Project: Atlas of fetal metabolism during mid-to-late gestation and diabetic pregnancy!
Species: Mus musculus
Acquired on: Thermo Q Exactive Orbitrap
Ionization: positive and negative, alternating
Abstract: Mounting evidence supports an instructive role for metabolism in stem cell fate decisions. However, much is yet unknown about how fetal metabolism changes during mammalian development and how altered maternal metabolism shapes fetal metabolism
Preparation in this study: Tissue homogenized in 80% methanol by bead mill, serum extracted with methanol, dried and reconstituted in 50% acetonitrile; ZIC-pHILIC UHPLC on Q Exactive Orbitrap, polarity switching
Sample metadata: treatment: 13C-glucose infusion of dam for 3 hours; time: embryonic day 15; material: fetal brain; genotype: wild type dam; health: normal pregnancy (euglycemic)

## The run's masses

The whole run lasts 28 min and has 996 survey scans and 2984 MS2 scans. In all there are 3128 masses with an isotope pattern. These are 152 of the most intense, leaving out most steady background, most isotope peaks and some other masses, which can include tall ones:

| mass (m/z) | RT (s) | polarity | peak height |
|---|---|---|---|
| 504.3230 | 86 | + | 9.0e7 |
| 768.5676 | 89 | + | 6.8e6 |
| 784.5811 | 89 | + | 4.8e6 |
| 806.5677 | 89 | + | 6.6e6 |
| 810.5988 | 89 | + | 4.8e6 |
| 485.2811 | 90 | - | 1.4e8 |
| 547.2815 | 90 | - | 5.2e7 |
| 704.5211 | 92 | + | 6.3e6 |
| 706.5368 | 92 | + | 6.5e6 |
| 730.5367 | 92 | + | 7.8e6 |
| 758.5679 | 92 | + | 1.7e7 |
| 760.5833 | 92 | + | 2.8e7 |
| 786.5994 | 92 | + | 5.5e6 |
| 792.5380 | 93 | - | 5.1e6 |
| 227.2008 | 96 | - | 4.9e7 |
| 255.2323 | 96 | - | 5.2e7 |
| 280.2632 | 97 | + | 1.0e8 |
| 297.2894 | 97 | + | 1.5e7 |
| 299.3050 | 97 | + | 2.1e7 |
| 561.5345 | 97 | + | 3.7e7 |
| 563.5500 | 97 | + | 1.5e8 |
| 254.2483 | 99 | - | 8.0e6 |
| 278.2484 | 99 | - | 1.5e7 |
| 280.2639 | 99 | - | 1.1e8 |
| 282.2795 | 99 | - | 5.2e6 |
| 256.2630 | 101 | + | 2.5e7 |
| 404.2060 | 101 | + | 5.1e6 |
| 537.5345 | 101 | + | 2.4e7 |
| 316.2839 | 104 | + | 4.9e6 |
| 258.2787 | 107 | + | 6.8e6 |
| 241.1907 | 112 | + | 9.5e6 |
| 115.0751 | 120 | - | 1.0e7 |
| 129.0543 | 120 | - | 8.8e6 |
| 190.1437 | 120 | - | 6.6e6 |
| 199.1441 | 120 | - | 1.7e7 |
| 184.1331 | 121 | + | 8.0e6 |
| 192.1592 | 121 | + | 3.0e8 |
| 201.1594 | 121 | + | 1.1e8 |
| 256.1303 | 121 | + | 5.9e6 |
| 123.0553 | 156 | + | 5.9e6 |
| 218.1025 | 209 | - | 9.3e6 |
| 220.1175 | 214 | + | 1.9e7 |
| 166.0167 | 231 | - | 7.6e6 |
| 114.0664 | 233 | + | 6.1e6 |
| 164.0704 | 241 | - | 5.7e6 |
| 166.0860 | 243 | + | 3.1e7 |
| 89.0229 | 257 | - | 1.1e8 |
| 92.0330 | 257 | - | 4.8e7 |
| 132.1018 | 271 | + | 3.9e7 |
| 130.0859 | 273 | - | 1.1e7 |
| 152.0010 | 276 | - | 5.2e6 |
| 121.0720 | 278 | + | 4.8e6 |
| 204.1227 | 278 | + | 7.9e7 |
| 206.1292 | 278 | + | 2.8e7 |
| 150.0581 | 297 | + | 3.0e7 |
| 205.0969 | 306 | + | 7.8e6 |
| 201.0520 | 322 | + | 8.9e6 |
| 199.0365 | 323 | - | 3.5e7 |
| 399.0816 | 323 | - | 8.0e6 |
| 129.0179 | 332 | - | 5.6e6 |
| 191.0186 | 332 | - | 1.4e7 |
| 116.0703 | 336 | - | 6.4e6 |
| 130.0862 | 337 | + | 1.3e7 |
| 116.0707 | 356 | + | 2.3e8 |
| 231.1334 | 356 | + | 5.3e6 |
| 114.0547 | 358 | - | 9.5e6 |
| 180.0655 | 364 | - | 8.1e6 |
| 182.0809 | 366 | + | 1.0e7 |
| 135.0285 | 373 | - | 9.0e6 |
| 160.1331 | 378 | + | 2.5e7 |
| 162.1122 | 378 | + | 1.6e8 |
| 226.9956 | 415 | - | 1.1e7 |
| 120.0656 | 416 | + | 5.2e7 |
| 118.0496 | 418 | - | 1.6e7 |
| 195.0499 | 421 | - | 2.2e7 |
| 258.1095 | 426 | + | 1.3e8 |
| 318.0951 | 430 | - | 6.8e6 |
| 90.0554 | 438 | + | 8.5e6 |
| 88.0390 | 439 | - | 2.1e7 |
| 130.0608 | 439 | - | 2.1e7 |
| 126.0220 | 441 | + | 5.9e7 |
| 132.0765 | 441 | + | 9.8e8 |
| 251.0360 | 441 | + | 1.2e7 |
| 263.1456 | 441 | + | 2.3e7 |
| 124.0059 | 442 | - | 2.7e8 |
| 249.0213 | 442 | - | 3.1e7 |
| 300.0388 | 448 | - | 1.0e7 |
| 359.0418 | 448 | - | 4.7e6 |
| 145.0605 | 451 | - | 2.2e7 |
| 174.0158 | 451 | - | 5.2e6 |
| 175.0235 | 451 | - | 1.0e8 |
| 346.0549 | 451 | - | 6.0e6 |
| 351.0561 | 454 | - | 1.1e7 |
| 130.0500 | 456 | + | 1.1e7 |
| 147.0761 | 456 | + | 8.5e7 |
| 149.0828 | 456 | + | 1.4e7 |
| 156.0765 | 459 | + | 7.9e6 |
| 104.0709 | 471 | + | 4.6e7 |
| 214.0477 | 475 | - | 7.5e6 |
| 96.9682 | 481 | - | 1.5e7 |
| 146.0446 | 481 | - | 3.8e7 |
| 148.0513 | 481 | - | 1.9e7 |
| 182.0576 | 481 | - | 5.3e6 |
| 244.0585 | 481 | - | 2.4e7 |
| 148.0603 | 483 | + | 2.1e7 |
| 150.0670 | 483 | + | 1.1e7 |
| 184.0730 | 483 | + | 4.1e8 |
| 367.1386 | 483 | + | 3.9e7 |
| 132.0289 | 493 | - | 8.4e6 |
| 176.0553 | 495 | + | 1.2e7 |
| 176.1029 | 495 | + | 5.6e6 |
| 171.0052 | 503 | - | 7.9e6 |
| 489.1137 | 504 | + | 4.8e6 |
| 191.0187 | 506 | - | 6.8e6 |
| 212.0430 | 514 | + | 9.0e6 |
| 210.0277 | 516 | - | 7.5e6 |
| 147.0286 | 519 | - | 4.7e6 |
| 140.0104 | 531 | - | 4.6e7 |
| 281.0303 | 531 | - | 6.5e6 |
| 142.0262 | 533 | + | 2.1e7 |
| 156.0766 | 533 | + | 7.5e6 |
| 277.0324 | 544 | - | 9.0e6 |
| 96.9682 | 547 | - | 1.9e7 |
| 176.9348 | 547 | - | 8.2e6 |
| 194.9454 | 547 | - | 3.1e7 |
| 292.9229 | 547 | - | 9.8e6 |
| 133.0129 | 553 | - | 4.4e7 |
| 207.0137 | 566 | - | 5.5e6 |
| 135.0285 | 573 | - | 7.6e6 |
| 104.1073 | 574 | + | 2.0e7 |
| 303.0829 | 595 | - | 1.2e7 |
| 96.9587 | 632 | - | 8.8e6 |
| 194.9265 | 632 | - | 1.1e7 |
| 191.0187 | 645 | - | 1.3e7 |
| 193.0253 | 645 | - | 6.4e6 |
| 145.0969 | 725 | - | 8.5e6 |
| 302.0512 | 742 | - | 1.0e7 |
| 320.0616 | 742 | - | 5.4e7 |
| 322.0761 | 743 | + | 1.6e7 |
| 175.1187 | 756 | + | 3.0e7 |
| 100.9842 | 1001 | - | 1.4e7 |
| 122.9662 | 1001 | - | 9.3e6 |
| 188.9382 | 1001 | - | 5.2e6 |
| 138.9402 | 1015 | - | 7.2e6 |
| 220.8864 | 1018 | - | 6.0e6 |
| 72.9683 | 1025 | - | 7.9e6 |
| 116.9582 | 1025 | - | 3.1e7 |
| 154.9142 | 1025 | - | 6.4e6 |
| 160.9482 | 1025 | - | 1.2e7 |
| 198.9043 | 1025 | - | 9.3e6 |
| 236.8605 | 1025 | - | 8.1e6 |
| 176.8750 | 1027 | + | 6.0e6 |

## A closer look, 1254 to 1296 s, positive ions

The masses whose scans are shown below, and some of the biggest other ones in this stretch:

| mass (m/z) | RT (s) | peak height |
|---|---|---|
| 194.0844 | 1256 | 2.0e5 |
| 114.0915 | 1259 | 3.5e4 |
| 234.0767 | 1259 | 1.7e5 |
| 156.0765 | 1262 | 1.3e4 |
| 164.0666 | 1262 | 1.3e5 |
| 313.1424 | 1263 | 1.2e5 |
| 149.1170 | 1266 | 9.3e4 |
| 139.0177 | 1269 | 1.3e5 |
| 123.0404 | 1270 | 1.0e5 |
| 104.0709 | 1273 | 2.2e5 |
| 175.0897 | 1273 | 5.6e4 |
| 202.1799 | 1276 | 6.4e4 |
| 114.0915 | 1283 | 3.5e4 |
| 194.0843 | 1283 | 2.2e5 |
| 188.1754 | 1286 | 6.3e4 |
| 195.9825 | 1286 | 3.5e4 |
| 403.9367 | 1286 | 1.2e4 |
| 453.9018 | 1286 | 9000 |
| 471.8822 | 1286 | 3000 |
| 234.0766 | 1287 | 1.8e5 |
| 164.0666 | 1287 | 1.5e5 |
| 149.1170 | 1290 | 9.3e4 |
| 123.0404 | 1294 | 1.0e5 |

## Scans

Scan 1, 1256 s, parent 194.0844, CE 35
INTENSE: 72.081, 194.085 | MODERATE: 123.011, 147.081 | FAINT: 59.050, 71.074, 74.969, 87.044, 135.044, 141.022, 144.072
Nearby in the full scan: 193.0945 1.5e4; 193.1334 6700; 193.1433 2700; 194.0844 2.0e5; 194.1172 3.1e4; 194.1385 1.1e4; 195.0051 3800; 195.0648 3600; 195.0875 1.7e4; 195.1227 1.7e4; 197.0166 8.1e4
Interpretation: Ion formula probably C7H16NO3S+. (p = 0.77).
Peak assignments: 59.050 C3H7O+; 72.081 C4H10N+; 87.044 C4H7O2+; 123.011 C3H7O3S+ (C4H9N lost); 194.085 C7H16NO3S+ (precursor)

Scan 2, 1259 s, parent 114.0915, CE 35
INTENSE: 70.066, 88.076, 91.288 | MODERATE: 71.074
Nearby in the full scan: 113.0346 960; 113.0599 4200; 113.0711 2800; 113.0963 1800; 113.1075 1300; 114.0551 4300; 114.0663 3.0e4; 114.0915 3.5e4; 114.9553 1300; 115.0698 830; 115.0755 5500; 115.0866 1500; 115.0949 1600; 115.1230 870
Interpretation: C6H12NO+; most likely C6H11NO as [M+H]+. No structure assigned. (p = 0.75) The spectrum may be mixed.
Chance of each structure for C6H13NO2 [M+H-H2O]+: 4-(2-Hydroxyethyl)morpholine, OCCN1CCOCC1: 0.10; something else: 0.90
Peak assignments: 70.066 C4H8N+ (C2H4O lost); 88.076 C4H10NO+ (C2H2 lost)

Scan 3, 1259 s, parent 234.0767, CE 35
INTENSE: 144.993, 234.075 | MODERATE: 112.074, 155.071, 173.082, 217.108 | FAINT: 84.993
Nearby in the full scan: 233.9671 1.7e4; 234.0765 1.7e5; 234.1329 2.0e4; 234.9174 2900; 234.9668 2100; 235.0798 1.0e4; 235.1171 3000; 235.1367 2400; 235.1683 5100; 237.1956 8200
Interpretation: Tentatively C[N+](C)(CCO)CCCS(=O)(=O)[O-] (C7H17NO4S, [M+Na]+). (p = 0.59).
Chance of each structure for C7H17NO4S [M+Na]+: C[N+](C)(CCO)CCCS(=O)(=O)[O-]: 0.59; something else: 0.41
Peak assignments: 112.074 C4H11NNaO+; 144.993 C3H6NaO3S+ (C4H11NO lost); 234.075 C7H17NNaO4S+ (precursor)

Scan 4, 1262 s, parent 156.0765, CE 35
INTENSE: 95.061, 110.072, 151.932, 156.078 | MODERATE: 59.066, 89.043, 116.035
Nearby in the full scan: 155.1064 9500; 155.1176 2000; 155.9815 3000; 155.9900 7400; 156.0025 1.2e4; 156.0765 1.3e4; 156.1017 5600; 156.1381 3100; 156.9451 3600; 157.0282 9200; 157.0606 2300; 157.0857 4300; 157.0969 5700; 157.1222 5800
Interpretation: Tentatively histidine, NC(Cc1c[nH]cn1)C(=O)O or a related isomer (C6H9N3O2, [M+H]+). (p = 0.66) Class: Carboxylic acids and derivatives. The spectrum may be mixed.
Chance of each structure for C6H9N3O2 [M+H]+: histidine, NC(Cc1c[nH]cn1)C(=O)O: 0.48; 3-Imidazolyl-alanine, NC(Cc1ncc[nH]1)C(=O)O: 0.10; Cc1ncc(N)n1CC(=O)O (in silico): 0.03; something else: 0.39
Peak assignments: 95.061 C5H7N2+ (CH3NO2 lost); 110.072 C5H8N3+ (CH2O2 lost); 156.078 C6H10N3O2+ (precursor)

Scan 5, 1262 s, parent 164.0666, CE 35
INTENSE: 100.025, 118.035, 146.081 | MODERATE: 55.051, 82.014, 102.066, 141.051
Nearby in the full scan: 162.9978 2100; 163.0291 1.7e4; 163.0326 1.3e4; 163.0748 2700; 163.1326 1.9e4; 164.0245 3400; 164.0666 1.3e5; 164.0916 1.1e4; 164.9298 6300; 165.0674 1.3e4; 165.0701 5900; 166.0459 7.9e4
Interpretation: Probably not a sample metabolite as such: magnesium adduct ion, MgC6H10N3O+. (p = 0.65)

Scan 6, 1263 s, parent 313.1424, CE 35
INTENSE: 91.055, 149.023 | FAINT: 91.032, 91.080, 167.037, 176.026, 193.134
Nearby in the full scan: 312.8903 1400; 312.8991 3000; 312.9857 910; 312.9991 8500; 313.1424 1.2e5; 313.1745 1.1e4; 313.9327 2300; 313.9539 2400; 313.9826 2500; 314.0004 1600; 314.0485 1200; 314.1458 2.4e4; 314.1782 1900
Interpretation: [M+H]+ of C19H20O4; probably Benzyl butyl phthalate, CCCCOC(=O)c1ccccc1C(=O)OCc1ccccc1 or a near isomer. (p = 0.86). Class: Benzene and substituted derivatives.
Peak assignments: 91.055 C7H7+; 149.023 C8H5O3+

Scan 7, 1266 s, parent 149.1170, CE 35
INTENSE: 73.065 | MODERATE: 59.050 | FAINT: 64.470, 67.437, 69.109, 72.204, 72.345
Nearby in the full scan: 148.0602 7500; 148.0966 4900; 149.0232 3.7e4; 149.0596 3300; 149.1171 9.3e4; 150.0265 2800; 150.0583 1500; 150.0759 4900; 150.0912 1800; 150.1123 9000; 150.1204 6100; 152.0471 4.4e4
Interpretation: C7H17O3+; most likely C7H16O3 as [M+H]+. No structure assigned. (p = 0.98). Class: Organooxygen compounds.
Chance of each structure for C7H16O3 [M+H]+: 1-(1-methoxypropan-2-yloxy)propan-2-ol, COCC(C)OCC(C)O: 0.21; 2-(2-methoxypropoxy)propan-1-ol, COC(C)COC(C)CO: 0.03; something else: 0.76
Peak assignments: 59.050 C3H7O+ (C4H10O2 lost); 73.065 C4H9O+ (C3H8O2 lost)

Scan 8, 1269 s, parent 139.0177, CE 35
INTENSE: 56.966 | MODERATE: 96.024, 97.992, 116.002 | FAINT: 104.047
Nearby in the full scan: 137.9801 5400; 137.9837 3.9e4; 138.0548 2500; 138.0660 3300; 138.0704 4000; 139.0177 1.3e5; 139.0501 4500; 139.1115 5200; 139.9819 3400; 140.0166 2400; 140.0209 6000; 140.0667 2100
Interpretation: Probably not a sample metabolite as such: calcium adduct ion, CaC4H7N2O+. This scan alone may not settle the call. (p = 0.90)

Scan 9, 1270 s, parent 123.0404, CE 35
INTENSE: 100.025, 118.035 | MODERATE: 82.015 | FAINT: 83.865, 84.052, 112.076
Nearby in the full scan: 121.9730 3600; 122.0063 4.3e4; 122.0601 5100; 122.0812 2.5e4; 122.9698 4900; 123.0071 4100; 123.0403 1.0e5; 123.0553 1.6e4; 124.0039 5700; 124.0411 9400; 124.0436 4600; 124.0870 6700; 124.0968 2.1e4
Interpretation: Probably not a sample metabolite as such: magnesium adduct ion, MgC4H7N2O+. (p = 0.89)

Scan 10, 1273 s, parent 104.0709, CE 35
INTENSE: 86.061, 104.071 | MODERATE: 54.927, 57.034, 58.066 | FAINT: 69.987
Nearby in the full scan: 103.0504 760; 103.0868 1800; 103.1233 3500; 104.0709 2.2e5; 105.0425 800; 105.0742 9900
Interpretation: Tentatively 3-aminoisobutanoic acid, CC(CN)C(=O)O (C4H9NO2, [M+H]+). (p = 0.62).
Chance of each structure for C4H9NO2 [M+H]+: 3-aminoisobutanoic acid, CC(CN)C(=O)O: 0.62; something else: 0.38
Peak assignments: 57.034 C3H5O+ (CH5NO lost); 58.066 C3H8N+ (CH2O2 lost); 86.061 C4H8NO+ (H2O lost); 104.071 C4H10NO2+ (precursor)

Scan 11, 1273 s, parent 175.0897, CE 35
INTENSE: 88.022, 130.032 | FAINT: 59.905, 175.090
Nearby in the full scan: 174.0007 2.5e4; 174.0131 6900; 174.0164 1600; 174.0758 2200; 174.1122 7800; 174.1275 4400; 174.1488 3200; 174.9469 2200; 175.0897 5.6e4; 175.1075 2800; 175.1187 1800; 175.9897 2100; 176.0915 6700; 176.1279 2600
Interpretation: Tentatively N,N-dimethylmorpholine-4-carbothioamide, CN(C)C(=S)N1CCOCC1 (C7H14N2OS, [M+H]+). This scan alone may not settle the call. (p = 0.55).
Chance of each structure for C7H14N2OS [M+H]+: N,N-dimethylmorpholine-4-carbothioamide, CN(C)C(=S)N1CCOCC1: 0.55; something else: 0.45
Peak assignments: 88.022 C3H6NS+ (C4H9NO lost); 130.032 C5H8NOS+ (C2H7N lost); 175.090 C7H15N2OS+ (precursor)

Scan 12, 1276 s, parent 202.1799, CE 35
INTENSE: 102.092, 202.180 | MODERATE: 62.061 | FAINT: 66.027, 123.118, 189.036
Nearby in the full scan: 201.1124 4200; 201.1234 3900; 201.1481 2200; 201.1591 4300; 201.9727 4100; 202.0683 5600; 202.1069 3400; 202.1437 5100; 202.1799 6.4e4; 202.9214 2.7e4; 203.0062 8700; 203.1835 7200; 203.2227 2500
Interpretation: Tentatively 4-Hydroxy-1-(2-hydroxyethyl)-2,2,6,6-tetramethylpiperidine, CC1(C)CC(O)CC(C)(C)N1CCO (C11H23NO2, [M+H]+). (p = 0.66).
Chance of each structure for C11H23NO2 [M+H]+: 4-Hydroxy-1-(2-hydroxyethyl)-2,2,6,6-tetramethylpiperidine, CC1(C)CC(O)CC(C)(C)N1CCO: 0.66; something else: 0.34
Peak assignments: 62.061 C2H8NO+; 102.092 C5H12NO+; 123.118 C9H15+; 202.180 C11H24NO2+ (precursor)

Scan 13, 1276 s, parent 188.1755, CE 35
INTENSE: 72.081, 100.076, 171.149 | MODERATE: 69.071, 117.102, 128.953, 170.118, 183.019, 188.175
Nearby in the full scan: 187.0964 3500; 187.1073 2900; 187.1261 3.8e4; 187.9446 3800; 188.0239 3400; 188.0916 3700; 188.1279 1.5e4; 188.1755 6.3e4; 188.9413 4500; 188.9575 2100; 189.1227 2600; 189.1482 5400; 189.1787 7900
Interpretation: Tentatively N1-Acetylspermidine, CC(=O)NCCCNCCCCN (C9H21N3O, [M+H]+). (p = 0.59). Class: Carboximidic acids and derivatives.
Chance of each structure for C9H21N3O [M+H]+: N1-Acetylspermidine, CC(=O)NCCCNCCCCN: 0.59; something else: 0.41
Peak assignments: 69.071 C5H9+; 72.081 C4H10N+; 100.076 C5H10NO+ (C4H12N2 lost); 117.102 C5H13N2O+ (C4H9N lost); 171.149 C9H19N2O+ (NH3 lost); 188.175 C9H22N3O+ (precursor)

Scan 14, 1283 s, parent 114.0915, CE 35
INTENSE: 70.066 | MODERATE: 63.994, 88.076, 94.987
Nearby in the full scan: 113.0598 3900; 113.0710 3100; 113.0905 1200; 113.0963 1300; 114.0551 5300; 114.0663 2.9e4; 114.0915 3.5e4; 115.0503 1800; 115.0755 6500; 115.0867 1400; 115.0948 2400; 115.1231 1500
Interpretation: C6H12NO+; most likely C6H11NO as [M+H]+. No structure assigned. (p = 0.84) The spectrum may be mixed.
Chance of each structure for C6H13NO2 [M+H-H2O]+: 4-(2-Hydroxyethyl)morpholine, OCCN1CCOCC1: 0.16; something else: 0.84
Peak assignments: 70.066 C4H8N+ (C2H4O lost); 88.076 C4H10NO+ (C2H2 lost)

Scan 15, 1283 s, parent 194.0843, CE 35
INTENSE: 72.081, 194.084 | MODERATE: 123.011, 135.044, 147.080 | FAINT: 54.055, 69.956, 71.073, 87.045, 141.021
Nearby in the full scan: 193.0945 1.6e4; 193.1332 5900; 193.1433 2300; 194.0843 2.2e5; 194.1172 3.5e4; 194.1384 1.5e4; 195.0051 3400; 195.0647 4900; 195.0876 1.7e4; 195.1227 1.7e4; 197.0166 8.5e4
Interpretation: Ion formula probably C7H16NO3S+. (p = 0.77).
Peak assignments: 72.081 C4H10N+; 87.045 C4H7O2+; 123.011 C3H7O3S+ (C4H9N lost); 194.084 C7H16NO3S+ (precursor)

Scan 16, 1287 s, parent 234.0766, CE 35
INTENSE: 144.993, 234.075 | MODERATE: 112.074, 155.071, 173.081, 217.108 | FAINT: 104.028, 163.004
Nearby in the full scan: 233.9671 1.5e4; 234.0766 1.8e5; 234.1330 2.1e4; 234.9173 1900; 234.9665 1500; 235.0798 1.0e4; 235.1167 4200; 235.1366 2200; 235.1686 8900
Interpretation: Tentatively C[N+](C)(CCO)CCCS(=O)(=O)[O-] (C7H17NO4S, [M+Na]+). (p = 0.59).
Chance of each structure for C7H17NO4S [M+Na]+: C[N+](C)(CCO)CCCS(=O)(=O)[O-]: 0.59; something else: 0.41
Peak assignments: 112.074 C4H11NNaO+; 144.993 C3H6NaO3S+ (C4H11NO lost); 163.004 C3H8NaO4S+ (C4H9N lost); 234.075 C7H17NNaO4S+ (precursor)

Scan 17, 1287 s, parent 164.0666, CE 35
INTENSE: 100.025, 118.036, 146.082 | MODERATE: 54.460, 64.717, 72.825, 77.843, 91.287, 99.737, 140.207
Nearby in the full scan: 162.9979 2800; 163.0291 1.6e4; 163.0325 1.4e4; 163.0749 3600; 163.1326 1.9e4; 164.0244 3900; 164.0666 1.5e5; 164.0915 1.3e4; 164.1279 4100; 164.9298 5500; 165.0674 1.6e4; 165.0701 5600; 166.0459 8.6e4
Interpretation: Probably not a sample metabolite as such: magnesium adduct ion, MgC6H10N3O+. (p = 0.65)

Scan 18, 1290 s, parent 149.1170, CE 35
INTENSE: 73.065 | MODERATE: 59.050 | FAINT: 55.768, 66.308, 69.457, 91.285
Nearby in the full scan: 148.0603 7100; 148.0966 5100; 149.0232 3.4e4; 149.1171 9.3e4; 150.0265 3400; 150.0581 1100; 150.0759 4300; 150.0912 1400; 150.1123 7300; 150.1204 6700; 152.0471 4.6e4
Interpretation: C7H17O3+; most likely C7H16O3 as [M+H]+. No structure assigned. (p = 0.98).
Chance of each structure for C7H16O3 [M+H]+: 1-(1-methoxypropan-2-yloxy)propan-2-ol, COCC(C)OCC(C)O: 0.21; 2-(2-methoxypropoxy)propan-1-ol, COC(C)COC(C)CO: 0.03; something else: 0.76
Peak assignments: 59.050 C3H7O+ (C4H10O2 lost); 73.065 C4H9O+ (C3H8O2 lost)

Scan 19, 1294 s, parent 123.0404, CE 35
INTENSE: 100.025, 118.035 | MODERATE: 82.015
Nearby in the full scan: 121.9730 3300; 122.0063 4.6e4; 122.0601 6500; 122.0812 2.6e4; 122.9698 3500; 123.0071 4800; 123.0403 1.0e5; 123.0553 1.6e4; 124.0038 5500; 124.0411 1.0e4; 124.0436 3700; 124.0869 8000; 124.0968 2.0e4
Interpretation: Probably not a sample metabolite as such: magnesium adduct ion, MgC4H7N2O+. (p = 0.90)

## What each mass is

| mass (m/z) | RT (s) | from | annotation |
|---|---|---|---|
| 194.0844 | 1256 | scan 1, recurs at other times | tentatively C7H16NO3S+ (perhaps background, or a peak's tail) |
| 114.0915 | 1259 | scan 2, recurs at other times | probably C6H11NO [M+H]+ (the spectrum may be mixed) (perhaps background, or a peak's tail) |
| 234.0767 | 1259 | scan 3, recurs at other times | tentatively C[N+](C)(CCO)CCCS(=O)(=O)[O-], C7H17NO4S [M+Na]+, usually a lab contaminant (perhaps background, or a peak's tail) |
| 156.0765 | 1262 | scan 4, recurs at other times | tentatively histidine or an isomer, C6H9N3O2 [M+H]+ (the spectrum may be mixed) (perhaps background, or a peak's tail) |
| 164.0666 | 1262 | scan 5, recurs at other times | probably a magnesium adduct ion (perhaps background, or a peak's tail) |
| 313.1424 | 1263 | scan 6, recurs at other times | likely Benzyl butyl phthalate or an isomer, C19H20O4 [M+H]+, usually a lab contaminant (perhaps background, or a peak's tail) |
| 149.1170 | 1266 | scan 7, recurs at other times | probably C7H16O3 [M+H]+ (perhaps background, or a peak's tail) |
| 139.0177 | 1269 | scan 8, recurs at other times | probably a calcium adduct ion (perhaps background, or a peak's tail) |
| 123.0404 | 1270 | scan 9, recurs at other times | probably a magnesium adduct ion (perhaps background, or a peak's tail) |
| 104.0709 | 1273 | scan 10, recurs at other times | tentatively 3-aminoisobutanoic acid, C4H9NO2 [M+H]+ (perhaps background, or a peak's tail) |
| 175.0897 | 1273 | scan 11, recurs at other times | tentatively N,N-dimethylmorpholine-4-carbothioamide, C7H14N2OS [M+H]+ (perhaps background, or a peak's tail) |
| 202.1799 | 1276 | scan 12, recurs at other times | tentatively 4-Hydroxy-1-(2-hydroxyethyl)-2,2,6,6-tetramethylpiperidine, C11H23NO2 [M+H]+, usually a lab contaminant (perhaps background, or a peak's tail) |
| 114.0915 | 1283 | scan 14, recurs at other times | probably C6H11NO [M+H]+ (the spectrum may be mixed) (perhaps background, or a peak's tail) |
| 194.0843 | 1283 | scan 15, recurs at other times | tentatively C7H16NO3S+ (perhaps background, or a peak's tail) |
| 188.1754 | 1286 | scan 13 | tentatively N1-Acetylspermidine, C9H21N3O [M+H]+ |
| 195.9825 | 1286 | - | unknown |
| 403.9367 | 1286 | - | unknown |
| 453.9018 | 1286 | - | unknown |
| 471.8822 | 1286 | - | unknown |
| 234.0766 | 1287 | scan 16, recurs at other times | tentatively C[N+](C)(CCO)CCCS(=O)(=O)[O-], C7H17NO4S [M+Na]+, usually a lab contaminant (perhaps background, or a peak's tail) |
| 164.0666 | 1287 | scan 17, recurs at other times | probably a magnesium adduct ion (perhaps background, or a peak's tail) |
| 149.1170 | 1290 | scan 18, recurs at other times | probably C7H16O3 [M+H]+ (perhaps background, or a peak's tail) |
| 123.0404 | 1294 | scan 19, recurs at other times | probably a magnesium adduct ion (perhaps background, or a peak's tail) |